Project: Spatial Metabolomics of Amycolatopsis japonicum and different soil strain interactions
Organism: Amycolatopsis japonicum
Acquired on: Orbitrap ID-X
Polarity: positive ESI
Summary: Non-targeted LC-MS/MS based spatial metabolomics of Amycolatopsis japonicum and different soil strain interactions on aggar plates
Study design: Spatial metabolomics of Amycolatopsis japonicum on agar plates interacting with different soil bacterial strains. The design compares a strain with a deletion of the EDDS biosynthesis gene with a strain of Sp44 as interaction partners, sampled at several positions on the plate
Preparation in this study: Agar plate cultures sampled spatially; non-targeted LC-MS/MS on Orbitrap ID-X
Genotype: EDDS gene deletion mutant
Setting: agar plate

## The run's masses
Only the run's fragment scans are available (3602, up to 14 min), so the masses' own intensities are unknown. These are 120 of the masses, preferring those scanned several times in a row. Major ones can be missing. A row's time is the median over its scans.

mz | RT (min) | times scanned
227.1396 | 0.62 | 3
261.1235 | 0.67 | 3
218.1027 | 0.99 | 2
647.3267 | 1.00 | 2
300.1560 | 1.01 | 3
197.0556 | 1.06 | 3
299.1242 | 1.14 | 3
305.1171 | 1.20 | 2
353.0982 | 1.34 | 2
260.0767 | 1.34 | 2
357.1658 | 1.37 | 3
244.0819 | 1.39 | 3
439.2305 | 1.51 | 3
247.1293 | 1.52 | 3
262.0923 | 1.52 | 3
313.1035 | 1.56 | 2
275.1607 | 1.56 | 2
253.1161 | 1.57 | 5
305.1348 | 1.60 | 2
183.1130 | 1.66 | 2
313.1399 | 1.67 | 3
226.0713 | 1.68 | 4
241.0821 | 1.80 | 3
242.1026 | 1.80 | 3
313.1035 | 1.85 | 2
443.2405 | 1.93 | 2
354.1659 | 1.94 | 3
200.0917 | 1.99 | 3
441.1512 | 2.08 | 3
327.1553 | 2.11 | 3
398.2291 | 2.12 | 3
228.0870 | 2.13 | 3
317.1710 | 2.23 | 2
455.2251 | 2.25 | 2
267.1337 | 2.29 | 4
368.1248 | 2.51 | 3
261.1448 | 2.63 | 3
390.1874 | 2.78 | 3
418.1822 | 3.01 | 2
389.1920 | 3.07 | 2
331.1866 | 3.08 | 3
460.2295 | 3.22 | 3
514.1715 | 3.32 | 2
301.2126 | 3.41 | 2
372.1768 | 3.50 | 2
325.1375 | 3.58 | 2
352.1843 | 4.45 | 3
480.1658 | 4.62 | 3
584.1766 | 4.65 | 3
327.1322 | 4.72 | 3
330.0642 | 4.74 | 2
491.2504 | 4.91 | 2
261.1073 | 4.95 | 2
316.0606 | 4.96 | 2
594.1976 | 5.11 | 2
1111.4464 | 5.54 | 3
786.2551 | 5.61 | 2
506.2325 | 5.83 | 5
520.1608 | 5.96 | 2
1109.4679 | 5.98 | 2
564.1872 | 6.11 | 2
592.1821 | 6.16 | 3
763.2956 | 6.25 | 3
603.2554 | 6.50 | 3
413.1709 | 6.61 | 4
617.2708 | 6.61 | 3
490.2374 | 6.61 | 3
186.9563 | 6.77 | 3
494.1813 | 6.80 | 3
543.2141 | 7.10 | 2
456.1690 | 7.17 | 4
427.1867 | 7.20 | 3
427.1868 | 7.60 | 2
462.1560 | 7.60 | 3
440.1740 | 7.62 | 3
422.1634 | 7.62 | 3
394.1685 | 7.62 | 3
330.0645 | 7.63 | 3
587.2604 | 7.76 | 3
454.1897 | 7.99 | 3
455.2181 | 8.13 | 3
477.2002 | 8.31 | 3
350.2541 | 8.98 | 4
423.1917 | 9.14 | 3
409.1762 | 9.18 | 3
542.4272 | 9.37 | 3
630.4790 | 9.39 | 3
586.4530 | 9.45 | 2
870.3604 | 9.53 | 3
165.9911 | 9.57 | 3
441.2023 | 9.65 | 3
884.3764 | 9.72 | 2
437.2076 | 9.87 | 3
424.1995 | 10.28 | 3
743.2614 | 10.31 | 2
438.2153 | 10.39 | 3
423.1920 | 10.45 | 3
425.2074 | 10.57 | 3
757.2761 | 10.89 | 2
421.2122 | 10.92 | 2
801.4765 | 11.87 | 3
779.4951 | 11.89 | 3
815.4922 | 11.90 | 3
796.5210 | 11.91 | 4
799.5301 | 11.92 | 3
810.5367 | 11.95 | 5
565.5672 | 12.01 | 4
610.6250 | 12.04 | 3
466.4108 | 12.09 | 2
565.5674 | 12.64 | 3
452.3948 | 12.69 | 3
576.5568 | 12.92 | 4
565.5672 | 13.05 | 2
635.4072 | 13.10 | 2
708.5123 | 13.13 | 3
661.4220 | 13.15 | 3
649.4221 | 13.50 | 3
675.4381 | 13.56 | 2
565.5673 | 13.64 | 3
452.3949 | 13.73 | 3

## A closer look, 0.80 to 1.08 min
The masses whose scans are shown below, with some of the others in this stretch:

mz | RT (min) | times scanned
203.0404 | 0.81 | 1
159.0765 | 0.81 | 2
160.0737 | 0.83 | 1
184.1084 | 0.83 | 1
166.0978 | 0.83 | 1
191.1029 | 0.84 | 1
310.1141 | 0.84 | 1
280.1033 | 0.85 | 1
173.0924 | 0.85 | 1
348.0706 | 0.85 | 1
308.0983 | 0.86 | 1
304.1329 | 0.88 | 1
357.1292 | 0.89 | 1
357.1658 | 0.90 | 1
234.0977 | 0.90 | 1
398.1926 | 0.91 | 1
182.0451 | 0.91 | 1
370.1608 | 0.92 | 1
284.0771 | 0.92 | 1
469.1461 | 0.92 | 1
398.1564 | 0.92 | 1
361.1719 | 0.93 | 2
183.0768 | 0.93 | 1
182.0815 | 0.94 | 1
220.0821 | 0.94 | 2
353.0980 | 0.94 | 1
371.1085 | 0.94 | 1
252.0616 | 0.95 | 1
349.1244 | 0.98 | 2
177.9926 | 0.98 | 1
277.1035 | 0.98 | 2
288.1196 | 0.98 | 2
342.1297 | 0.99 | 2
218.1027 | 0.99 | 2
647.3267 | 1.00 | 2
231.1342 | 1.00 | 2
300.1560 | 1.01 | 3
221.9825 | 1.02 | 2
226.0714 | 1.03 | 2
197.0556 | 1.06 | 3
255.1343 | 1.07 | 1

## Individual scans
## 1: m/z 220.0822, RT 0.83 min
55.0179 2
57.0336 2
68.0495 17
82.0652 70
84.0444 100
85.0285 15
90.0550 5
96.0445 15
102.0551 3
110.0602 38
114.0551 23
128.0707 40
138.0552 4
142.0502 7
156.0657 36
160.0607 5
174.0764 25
Tentatively 2-(1-carboxyethylamino)pentanedioic acid, CC(NC(CCC(=O)O)C(=O)O)C(=O)O (C8H13NO6, [M+H]+).
Candidates for C8H13NO6 [M+H]+, with the chance of each: 2-(1-carboxyethylamino)pentanedioic acid, CC(NC(CCC(=O)O)C(=O)O)C(=O)O 56%; not listed 44%
Peak assignments: 174.0764 C7H12NO4+; 160.0607 C6H10NO4+; 156.0657 C7H10NO3+; 142.0502 C6H8NO3+; 138.0552 C7H8NO2+; 128.0707 C6H10NO2+; 114.0551 C5H8NO2+; 110.0602 C6H8NO+; 96.0445 C5H6NO+; 90.0550 C3H8NO2+; 85.0285 C4H5O2+; 84.0444 C4H6NO+; 82.0652 C5H8N+; 68.0495 C4H6N+

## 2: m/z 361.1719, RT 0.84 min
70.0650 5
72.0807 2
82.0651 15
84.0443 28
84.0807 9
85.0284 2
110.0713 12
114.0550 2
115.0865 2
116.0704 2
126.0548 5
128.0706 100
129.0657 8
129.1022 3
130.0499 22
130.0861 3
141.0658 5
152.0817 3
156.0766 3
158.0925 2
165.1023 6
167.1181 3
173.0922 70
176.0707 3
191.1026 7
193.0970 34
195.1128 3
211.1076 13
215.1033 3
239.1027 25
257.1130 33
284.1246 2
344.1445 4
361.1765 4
C14H25N4O7+; most likely C14H24N4O7 as [M+H]+. No structure assigned.
Peak assignments: 257.1130 C11H17N2O5+; 239.1027 C11H15N2O4+; 211.1076 C10H15N2O3+; 193.0970 C10H13N2O2+; 191.1026 C7H15N2O4+; 173.0922 C7H13N2O3+; 165.1023 C9H13N2O+; 141.0658 C6H9N2O2+; 130.0499 C5H8NO3+; 129.0657 C5H9N2O2+; 128.0706 C6H10NO2+; 126.0548 C6H8NO2+; 110.0713 C5H8N3+; 84.0807 C5H10N+; 84.0443 C4H6NO+; 82.0651 C5H8N+; 70.0650 C4H8N+

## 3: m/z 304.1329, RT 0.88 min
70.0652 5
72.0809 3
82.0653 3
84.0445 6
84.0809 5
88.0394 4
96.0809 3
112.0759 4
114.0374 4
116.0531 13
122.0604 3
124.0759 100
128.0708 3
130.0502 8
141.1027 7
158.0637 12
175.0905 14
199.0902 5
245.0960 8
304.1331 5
C12H22N3O4S+; most likely C12H21N3O4S as [M+H]+. No structure assigned.
Peak assignments: 304.1331 C12H22N3O4S+ precursor; 245.0960 C10H17N2O3S+; 199.0902 C9H15N2OS+; 175.0905 C7H15N2OS+; 158.0637 C7H12NOS+; 141.1027 C7H13N2O+; 130.0502 C5H8NO3+; 124.0759 C7H10NO+; 116.0531 C5H10NS+; 112.0759 C6H10NO+; 88.0394 C3H6NO2+; 84.0809 C5H10N+; 84.0445 C4H6NO+; 70.0652 C4H8N+

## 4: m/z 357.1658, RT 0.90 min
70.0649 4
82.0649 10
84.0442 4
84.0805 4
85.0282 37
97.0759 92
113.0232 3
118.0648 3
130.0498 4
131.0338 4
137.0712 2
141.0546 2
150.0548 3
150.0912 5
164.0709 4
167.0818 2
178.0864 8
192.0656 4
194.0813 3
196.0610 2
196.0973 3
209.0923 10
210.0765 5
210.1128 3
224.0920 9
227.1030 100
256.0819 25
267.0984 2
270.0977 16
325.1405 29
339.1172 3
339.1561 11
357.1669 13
Best formula C16H24N2O7 as [M+H]+; not identified further.
Peak assignments: 357.1669 C16H25N2O7+ precursor; 339.1561 C16H23N2O6+; 270.0977 C12H16NO6+; 256.0819 C11H14NO6+; 227.1030 C10H15N2O4+; 224.0920 C11H14NO4+; 210.0765 C10H12NO4+; 209.0923 C10H13N2O3+; 178.0864 C10H12NO2+; 150.0912 C9H12NO+; 130.0498 C5H8NO3+; 97.0759 C5H9N2+; 85.0282 C4H5O2+; 84.0442 C4H6NO+; 82.0649 C5H8N+; 70.0649 C4H8N+

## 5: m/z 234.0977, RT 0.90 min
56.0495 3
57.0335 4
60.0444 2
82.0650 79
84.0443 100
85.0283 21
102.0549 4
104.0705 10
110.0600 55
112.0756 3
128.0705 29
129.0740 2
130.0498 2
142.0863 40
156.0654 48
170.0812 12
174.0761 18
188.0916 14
C9H16NO6+; most likely C9H15NO6 as [M+H]+. No structure assigned. Class: Carboxylic acids and derivatives.
Candidates for C9H15NO6 [M+H]+, with the chance of each: COC(=O)C(C)NC(CCC(=O)O)C(=O)O (in silico) 15%; not listed 85%
Peak assignments: 188.0916 C8H14NO4+; 174.0761 C7H12NO4+; 170.0812 C8H12NO3+; 156.0654 C7H10NO3+; 142.0863 C7H12NO2+; 128.0705 C6H10NO2+; 110.0600 C6H8NO+; 104.0705 C4H10NO2+; 85.0283 C4H5O2+; 84.0443 C4H6NO+; 82.0650 C5H8N+

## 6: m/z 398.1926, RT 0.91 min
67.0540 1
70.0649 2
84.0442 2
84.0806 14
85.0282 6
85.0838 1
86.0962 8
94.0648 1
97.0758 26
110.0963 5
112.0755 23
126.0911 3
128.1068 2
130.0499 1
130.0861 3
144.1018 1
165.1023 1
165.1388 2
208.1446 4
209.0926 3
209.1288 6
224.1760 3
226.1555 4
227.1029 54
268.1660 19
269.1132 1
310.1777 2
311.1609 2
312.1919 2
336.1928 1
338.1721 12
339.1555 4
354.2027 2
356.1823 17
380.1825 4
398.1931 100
Best ion formula, uncertain: C18H28N3O7+.
Peak assignments: 398.1931 C18H28N3O7+ precursor; 380.1825 C18H26N3O6+; 356.1823 C16H26N3O6+; 339.1555 C16H23N2O6+; 311.1609 C15H23N2O5+; 268.1660 C13H22N3O3+; 227.1029 C10H15N2O4+; 226.1555 C11H20N3O2+; 224.1760 C12H22N3O+; 209.1288 C11H17N2O2+; 209.0926 C10H13N2O3+; 208.1446 C11H18N3O+; 165.1388 C10H17N2+; 130.0861 C6H12NO2+; 128.1068 C7H14NO+; 126.0911 C7H12NO+; 112.0755 C6H10NO+; 110.0963 C7H12N+; 97.0758 C5H9N2+; 86.0962 C5H12N+; 85.0282 C4H5O2+; 84.0806 C5H10N+

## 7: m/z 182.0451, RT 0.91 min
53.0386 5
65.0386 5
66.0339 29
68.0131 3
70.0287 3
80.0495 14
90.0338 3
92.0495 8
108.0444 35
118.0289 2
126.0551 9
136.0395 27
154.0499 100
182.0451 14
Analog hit: 3-amino-4-hydroxybenzoic acid | Nc1cc(C(=O)O)ccc1O | [M+H-H2O]+ | delta +46.0055 | +CH2O2. That gives C8H8NO4+. The link is tentative.
Peak assignments: 182.0451 C8H8NO4+ precursor; 154.0499 C7H8NO3+; 136.0395 C7H6NO2+; 126.0551 C6H8NO2+; 118.0289 C7H4NO+; 108.0444 C6H6NO+; 92.0495 C6H6N+; 90.0338 C6H4N+; 80.0495 C5H6N+; 70.0287 C3H4NO+; 65.0386 C5H5+; 53.0386 C4H5+

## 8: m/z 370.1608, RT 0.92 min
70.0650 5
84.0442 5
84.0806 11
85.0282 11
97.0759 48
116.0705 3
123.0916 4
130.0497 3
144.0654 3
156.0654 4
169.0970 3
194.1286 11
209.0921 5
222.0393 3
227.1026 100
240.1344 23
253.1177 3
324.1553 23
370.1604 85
Best ion formula, uncertain: C16H24N3O7+.
Peak assignments: 370.1604 C16H24N3O7+ precursor; 324.1553 C15H22N3O5+; 240.1344 C11H18N3O3+; 227.1026 C10H15N2O4+; 209.0921 C10H13N2O3+; 194.1286 C10H16N3O+; 156.0654 C7H10NO3+; 97.0759 C5H9N2+; 85.0282 C4H5O2+; 84.0806 C5H10N+; 84.0442 C4H6NO+; 70.0650 C4H8N+

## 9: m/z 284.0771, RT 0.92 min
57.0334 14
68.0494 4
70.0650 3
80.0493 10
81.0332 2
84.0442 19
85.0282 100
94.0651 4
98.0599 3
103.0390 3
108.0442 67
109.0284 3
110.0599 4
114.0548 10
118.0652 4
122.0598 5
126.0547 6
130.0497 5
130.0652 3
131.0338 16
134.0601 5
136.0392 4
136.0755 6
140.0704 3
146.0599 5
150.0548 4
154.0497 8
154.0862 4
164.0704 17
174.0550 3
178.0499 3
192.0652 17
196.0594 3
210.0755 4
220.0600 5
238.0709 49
The ion is C12H14NO7+.
Peak assignments: 238.0709 C11H12NO5+; 220.0600 C11H10NO4+; 192.0652 C10H10NO3+; 164.0704 C9H10NO2+; 154.0862 C8H12NO2+; 154.0497 C7H8NO3+; 150.0548 C8H8NO2+; 146.0599 C9H8NO+; 136.0755 C8H10NO+; 134.0601 C8H8NO+; 131.0338 C5H7O4+; 130.0497 C5H8NO3+; 126.0547 C6H8NO2+; 122.0598 C7H8NO+; 118.0652 C8H8N+; 114.0548 C5H8NO2+; 110.0599 C6H8NO+; 108.0442 C6H6NO+; 85.0282 C4H5O2+; 84.0442 C4H6NO+; 80.0493 C5H6N+; 57.0334 C3H5O+

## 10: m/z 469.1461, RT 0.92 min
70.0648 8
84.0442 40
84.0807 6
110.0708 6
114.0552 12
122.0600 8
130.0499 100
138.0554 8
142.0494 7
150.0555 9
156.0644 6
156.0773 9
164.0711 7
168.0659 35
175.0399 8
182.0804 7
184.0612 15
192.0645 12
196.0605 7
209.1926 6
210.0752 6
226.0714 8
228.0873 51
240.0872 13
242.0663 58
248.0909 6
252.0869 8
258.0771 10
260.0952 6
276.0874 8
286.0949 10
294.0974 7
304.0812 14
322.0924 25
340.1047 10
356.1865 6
Fragments with one fitting formula: 168.0659 C8H10NO3+, 142.0494 C6H8NO3+, 138.0554 C7H8NO2+, 130.0499 C5H8NO3+, 122.0600 C7H8NO+, 114.0552 C5H8NO2+, 110.0708 C5H8N3+, 84.0807 C5H10N+, 84.0442 C4H6NO+, 70.0648 C4H8N+. Commonly read as 84.0442 (glutamate or glutamine fragment), though other structures fit.

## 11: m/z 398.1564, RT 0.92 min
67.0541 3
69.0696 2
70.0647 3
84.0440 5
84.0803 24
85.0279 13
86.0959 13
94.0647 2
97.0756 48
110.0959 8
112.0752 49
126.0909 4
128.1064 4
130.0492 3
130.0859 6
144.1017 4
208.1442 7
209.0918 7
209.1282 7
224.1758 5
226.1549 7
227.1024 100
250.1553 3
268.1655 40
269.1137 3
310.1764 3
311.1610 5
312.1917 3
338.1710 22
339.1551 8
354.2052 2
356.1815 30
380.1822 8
Tentative formulas, best first: C17H24N3O8+, score 0.64. The first would be C17H23N3O8 as [M+H]+. Under C17H24N3O8+: fragments: 339.1551 C16H23N2O6+, 311.1610 C15H23N2O5+, 268.1655 C13H22N3O3+, 227.1024 C10H15N2O4+, 226.1549 C11H20N3O2+, 209.1282 C11H17N2O2+, 209.0918 C10H13N2O3+, 208.1442 C11H18N3O+, 130.0859 C6H12NO2+, 128.1064 C7H14NO+, 126.0909 C7H12NO+, 112.0752 C6H10NO+, 110.0959 C7H12N+, 97.0756 C5H9N2+, 86.0959 C5H12N+, 85.0279 C4H5O2+, 84.0803 C5H10N+, 84.0440 C4H6NO+.

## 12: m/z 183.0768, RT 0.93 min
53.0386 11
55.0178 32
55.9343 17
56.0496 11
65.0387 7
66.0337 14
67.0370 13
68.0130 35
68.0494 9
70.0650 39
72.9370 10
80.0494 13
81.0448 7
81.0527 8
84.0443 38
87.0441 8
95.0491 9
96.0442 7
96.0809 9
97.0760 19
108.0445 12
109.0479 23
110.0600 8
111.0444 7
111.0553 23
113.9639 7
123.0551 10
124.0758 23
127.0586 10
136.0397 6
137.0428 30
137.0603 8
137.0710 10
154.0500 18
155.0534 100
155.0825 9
C8H11N2O3+; most likely C8H10N2O3 as [M+H]+. No structure assigned.
Candidates, with the chance of each: 5-Pyridoxolactone, Cc1ncc2c(c1O)COC2=O as [M+NH4]+ 7%; COC(=O)c1noc2c1CCNC2 as [M+H]+ 4%; not listed 89%
Peak assignments: 154.0500 C7H8NO3+; 137.0710 C7H9N2O+; 136.0397 C7H6NO2+; 124.0758 C7H10NO+; 123.0551 C6H7N2O+; 111.0553 C5H7N2O+; 111.0444 C6H7O2+; 110.0600 C6H8NO+; 108.0445 C6H6NO+; 97.0760 C5H9N2+; 96.0809 C6H10N+; 96.0442 C5H6NO+; 95.0491 C6H7O+; 87.0441 C4H7O2+; 84.0443 C4H6NO+; 81.0448 C4H5N2+; 80.0494 C5H6N+; 70.0650 C4H8N+; 68.0494 C4H6N+; 68.0130 C3H2NO+; 66.0337 C4H4N+; 65.0387 C5H5+; 56.0496 C3H6N+; 55.0178 C3H3O+; 53.0386 C4H5+

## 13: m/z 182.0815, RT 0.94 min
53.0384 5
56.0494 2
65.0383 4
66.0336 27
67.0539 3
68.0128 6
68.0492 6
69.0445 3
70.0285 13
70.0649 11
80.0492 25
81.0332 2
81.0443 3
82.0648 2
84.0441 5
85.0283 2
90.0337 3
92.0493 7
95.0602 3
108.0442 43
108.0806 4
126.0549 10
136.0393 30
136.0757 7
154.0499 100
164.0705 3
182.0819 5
C9H12NO3+; most likely C9H11NO3 as [M+H]+. No structure assigned.
Peak assignments: 182.0819 C9H12NO3+ precursor; 154.0499 C7H8NO3+; 136.0757 C8H10NO+; 136.0393 C7H6NO2+; 126.0549 C6H8NO2+; 108.0806 C7H10N+; 108.0442 C6H6NO+; 92.0493 C6H6N+; 84.0441 C4H6NO+; 80.0492 C5H6N+; 70.0649 C4H8N+; 70.0285 C3H4NO+; 68.0492 C4H6N+; 68.0128 C3H2NO+; 66.0336 C4H4N+; 65.0383 C5H5+; 53.0384 C4H5+

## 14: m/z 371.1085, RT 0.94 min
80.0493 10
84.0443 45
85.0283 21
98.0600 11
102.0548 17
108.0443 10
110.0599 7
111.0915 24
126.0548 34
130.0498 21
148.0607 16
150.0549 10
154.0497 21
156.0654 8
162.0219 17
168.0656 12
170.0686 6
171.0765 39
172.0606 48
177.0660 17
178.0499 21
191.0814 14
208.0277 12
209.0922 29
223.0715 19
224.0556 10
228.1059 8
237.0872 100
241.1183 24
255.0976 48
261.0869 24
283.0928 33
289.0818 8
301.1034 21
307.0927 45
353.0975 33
C15H19N2O9+; most likely C15H18N2O9 as [M+H]+. No structure assigned.
Peak assignments: 353.0975 C15H17N2O8+; 307.0927 C14H15N2O6+; 301.1034 C12H17N2O7+; 289.0818 C14H13N2O5+; 283.0928 C12H15N2O6+; 261.0869 C13H13N2O4+; 255.0976 C11H15N2O5+; 241.1183 C11H17N2O4+; 237.0872 C11H13N2O4+; 224.0556 C10H10NO5+; 223.0715 C10H11N2O4+; 209.0922 C10H13N2O3+; 191.0814 C10H11N2O2+; 178.0499 C9H8NO3+; 177.0660 C9H9N2O2+; 172.0606 C7H10NO4+; 171.0765 C7H11N2O3+; 168.0656 C8H10NO3+; 156.0654 C7H10NO3+; 154.0497 C7H8NO3+; 150.0549 C8H8NO2+; 148.0607 C5H10NO4+; 130.0498 C5H8NO3+; 126.0548 C6H8NO2+; 111.0915 C6H11N2+; 110.0599 C6H8NO+; 108.0443 C6H6NO+; 102.0548 C4H8NO2+; 98.0600 C5H8NO+; 85.0283 C4H5O2+; 84.0443 C4H6NO+; 80.0493 C5H6N+

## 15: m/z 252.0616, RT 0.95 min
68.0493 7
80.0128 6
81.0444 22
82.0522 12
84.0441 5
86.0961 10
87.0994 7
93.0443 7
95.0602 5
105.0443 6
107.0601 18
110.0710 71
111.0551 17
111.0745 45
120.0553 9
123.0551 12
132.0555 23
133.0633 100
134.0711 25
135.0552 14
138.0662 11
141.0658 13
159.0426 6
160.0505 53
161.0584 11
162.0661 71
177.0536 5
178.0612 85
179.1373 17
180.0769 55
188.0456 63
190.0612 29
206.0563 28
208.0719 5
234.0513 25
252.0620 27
C10H10N3O5+; most likely C10H9N3O5 as [M+H]+. No structure assigned.
Peak assignments: 252.0620 C10H10N3O5+ precursor; 234.0513 C10H8N3O4+; 208.0719 C9H10N3O3+; 206.0563 C9H8N3O3+; 190.0612 C9H8N3O2+; 188.0456 C9H6N3O2+; 180.0769 C8H10N3O2+; 178.0612 C8H8N3O2+; 162.0661 C8H8N3O+; 161.0584 C8H7N3O+•; 160.0505 C8H6N3O+; 138.0662 C6H8N3O+; 135.0552 C7H7N2O+; 134.0711 C7H8N3+; 133.0633 C7H7N3+•; 132.0555 C7H6N3+; 123.0551 C6H7N2O+; 120.0553 C6H6N3+; 111.0551 C5H7N2O+; 107.0601 C6H7N2+; 105.0443 C6H5N2+; 95.0602 C5H7N2+; 93.0443 C5H5N2+; 84.0441 C4H6NO+; 81.0444 C4H5N2+; 80.0128 C4H2NO+; 68.0493 C4H6N+

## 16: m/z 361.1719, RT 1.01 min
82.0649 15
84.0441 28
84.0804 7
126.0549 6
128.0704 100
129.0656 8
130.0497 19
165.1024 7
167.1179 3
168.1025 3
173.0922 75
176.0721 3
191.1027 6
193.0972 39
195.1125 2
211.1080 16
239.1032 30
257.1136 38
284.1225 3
C14H25N4O7+; most likely C14H24N4O7 as [M+H]+. No structure assigned.
Peak assignments: 257.1136 C11H17N2O5+; 239.1032 C11H15N2O4+; 211.1080 C10H15N2O3+; 193.0972 C10H13N2O2+; 191.1027 C7H15N2O4+; 173.0922 C7H13N2O3+; 165.1024 C9H13N2O+; 130.0497 C5H8NO3+; 129.0656 C5H9N2O2+; 128.0704 C6H10NO2+; 126.0549 C6H8NO2+; 84.0804 C5H10N+; 84.0441 C4H6NO+; 82.0649 C5H8N+

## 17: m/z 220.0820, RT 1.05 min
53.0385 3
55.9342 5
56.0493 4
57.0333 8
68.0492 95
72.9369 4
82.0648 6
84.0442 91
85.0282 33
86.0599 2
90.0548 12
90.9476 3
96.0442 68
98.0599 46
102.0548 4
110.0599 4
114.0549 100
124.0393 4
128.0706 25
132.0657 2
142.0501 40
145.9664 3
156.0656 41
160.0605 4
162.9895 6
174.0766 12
C8H14NO6+; most likely C8H13NO6 as [M+H]+. No structure assigned.
Candidates for C8H13NO6 [M+H]+, with the chance of each: 2-[(2-methoxyacetyl)amino]pentanedioic acid, COCC(=O)NC(CCC(=O)O)C(=O)O 37%; not listed 63%
Peak assignments: 174.0766 C7H12NO4+; 156.0656 C7H10NO3+; 142.0501 C6H8NO3+; 128.0706 C6H10NO2+; 114.0549 C5H8NO2+; 98.0599 C5H8NO+; 96.0442 C5H6NO+; 90.0548 C3H8NO2+; 85.0282 C4H5O2+; 84.0442 C4H6NO+; 82.0648 C5H8N+; 68.0492 C4H6N+; 57.0333 C3H5O+

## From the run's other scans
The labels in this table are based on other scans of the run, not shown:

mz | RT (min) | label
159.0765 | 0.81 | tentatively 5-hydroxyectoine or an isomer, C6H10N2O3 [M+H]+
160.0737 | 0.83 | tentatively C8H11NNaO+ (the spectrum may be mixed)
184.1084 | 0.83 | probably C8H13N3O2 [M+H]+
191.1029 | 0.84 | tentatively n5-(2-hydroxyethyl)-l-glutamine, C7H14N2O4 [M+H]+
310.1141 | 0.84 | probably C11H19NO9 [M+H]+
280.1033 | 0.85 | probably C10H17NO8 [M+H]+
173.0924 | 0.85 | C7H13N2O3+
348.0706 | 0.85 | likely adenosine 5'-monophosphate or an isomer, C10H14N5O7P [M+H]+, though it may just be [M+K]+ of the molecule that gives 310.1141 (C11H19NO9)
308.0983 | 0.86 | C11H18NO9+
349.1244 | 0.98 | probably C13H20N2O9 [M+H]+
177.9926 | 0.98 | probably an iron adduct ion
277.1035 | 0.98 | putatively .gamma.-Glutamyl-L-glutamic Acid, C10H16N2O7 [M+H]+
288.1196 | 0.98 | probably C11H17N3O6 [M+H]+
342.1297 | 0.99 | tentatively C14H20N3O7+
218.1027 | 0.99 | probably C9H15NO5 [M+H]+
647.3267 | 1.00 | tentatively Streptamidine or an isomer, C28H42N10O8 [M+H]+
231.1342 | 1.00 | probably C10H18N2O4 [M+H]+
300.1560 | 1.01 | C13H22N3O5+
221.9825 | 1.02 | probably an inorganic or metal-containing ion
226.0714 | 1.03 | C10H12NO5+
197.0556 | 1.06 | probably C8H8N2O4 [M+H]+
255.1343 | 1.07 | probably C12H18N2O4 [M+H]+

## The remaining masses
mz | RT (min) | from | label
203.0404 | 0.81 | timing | probably [M+2Na-H]+ of the molecule that gives 159.0765 (tentatively 5-hydroxyectoine or an isomer)
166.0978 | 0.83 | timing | probably [M+H-H2O]+ of the molecule that gives 184.1084 (C8H13N3O2)
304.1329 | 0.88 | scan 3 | probably C12H21N3O4S [M+H]+
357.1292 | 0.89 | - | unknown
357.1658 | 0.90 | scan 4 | probably C16H24N2O7 [M+H]+
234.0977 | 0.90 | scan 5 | probably C9H15NO6 [M+H]+
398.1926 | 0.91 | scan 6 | tentatively C18H28N3O7+
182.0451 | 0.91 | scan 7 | C8H8NO4+
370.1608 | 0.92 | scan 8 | tentatively C16H24N3O7+
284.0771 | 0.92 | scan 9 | C12H14NO7+
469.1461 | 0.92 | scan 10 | unknown
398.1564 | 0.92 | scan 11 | unknown
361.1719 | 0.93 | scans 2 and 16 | probably C14H24N4O7 [M+H]+
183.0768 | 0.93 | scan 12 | probably C8H10N2O3 [M+H]+
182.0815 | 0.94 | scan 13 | probably C9H11NO3 [M+H]+
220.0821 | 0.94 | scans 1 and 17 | tentatively 2-(1-carboxyethylamino)pentanedioic acid, C8H13NO6 [M+H]+
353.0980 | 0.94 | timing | probably [M+H-H2O]+ of the molecule that gives 371.1085 (C15H18N2O9)
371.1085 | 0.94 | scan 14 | probably C15H18N2O9 [M+H]+
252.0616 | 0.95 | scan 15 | probably C10H9N3O5 [M+H]+

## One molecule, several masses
- At 0.81 min, 2 masses probably come from one molecule, tentatively 5-hydroxyectoine or an isomer (C6H10N2O3): 159.0765 [M+H]+ and 203.0404 [M+2Na-H]+.
- At 0.83 min, 2 masses probably come from one molecule, C8H13N3O2: 184.1084 [M+H]+ and 166.0978 [M+H-H2O]+.
- At 0.94 min, 2 masses probably come from one molecule, C15H18N2O9: 371.1085 [M+H]+ and 353.0980 [M+H-H2O]+.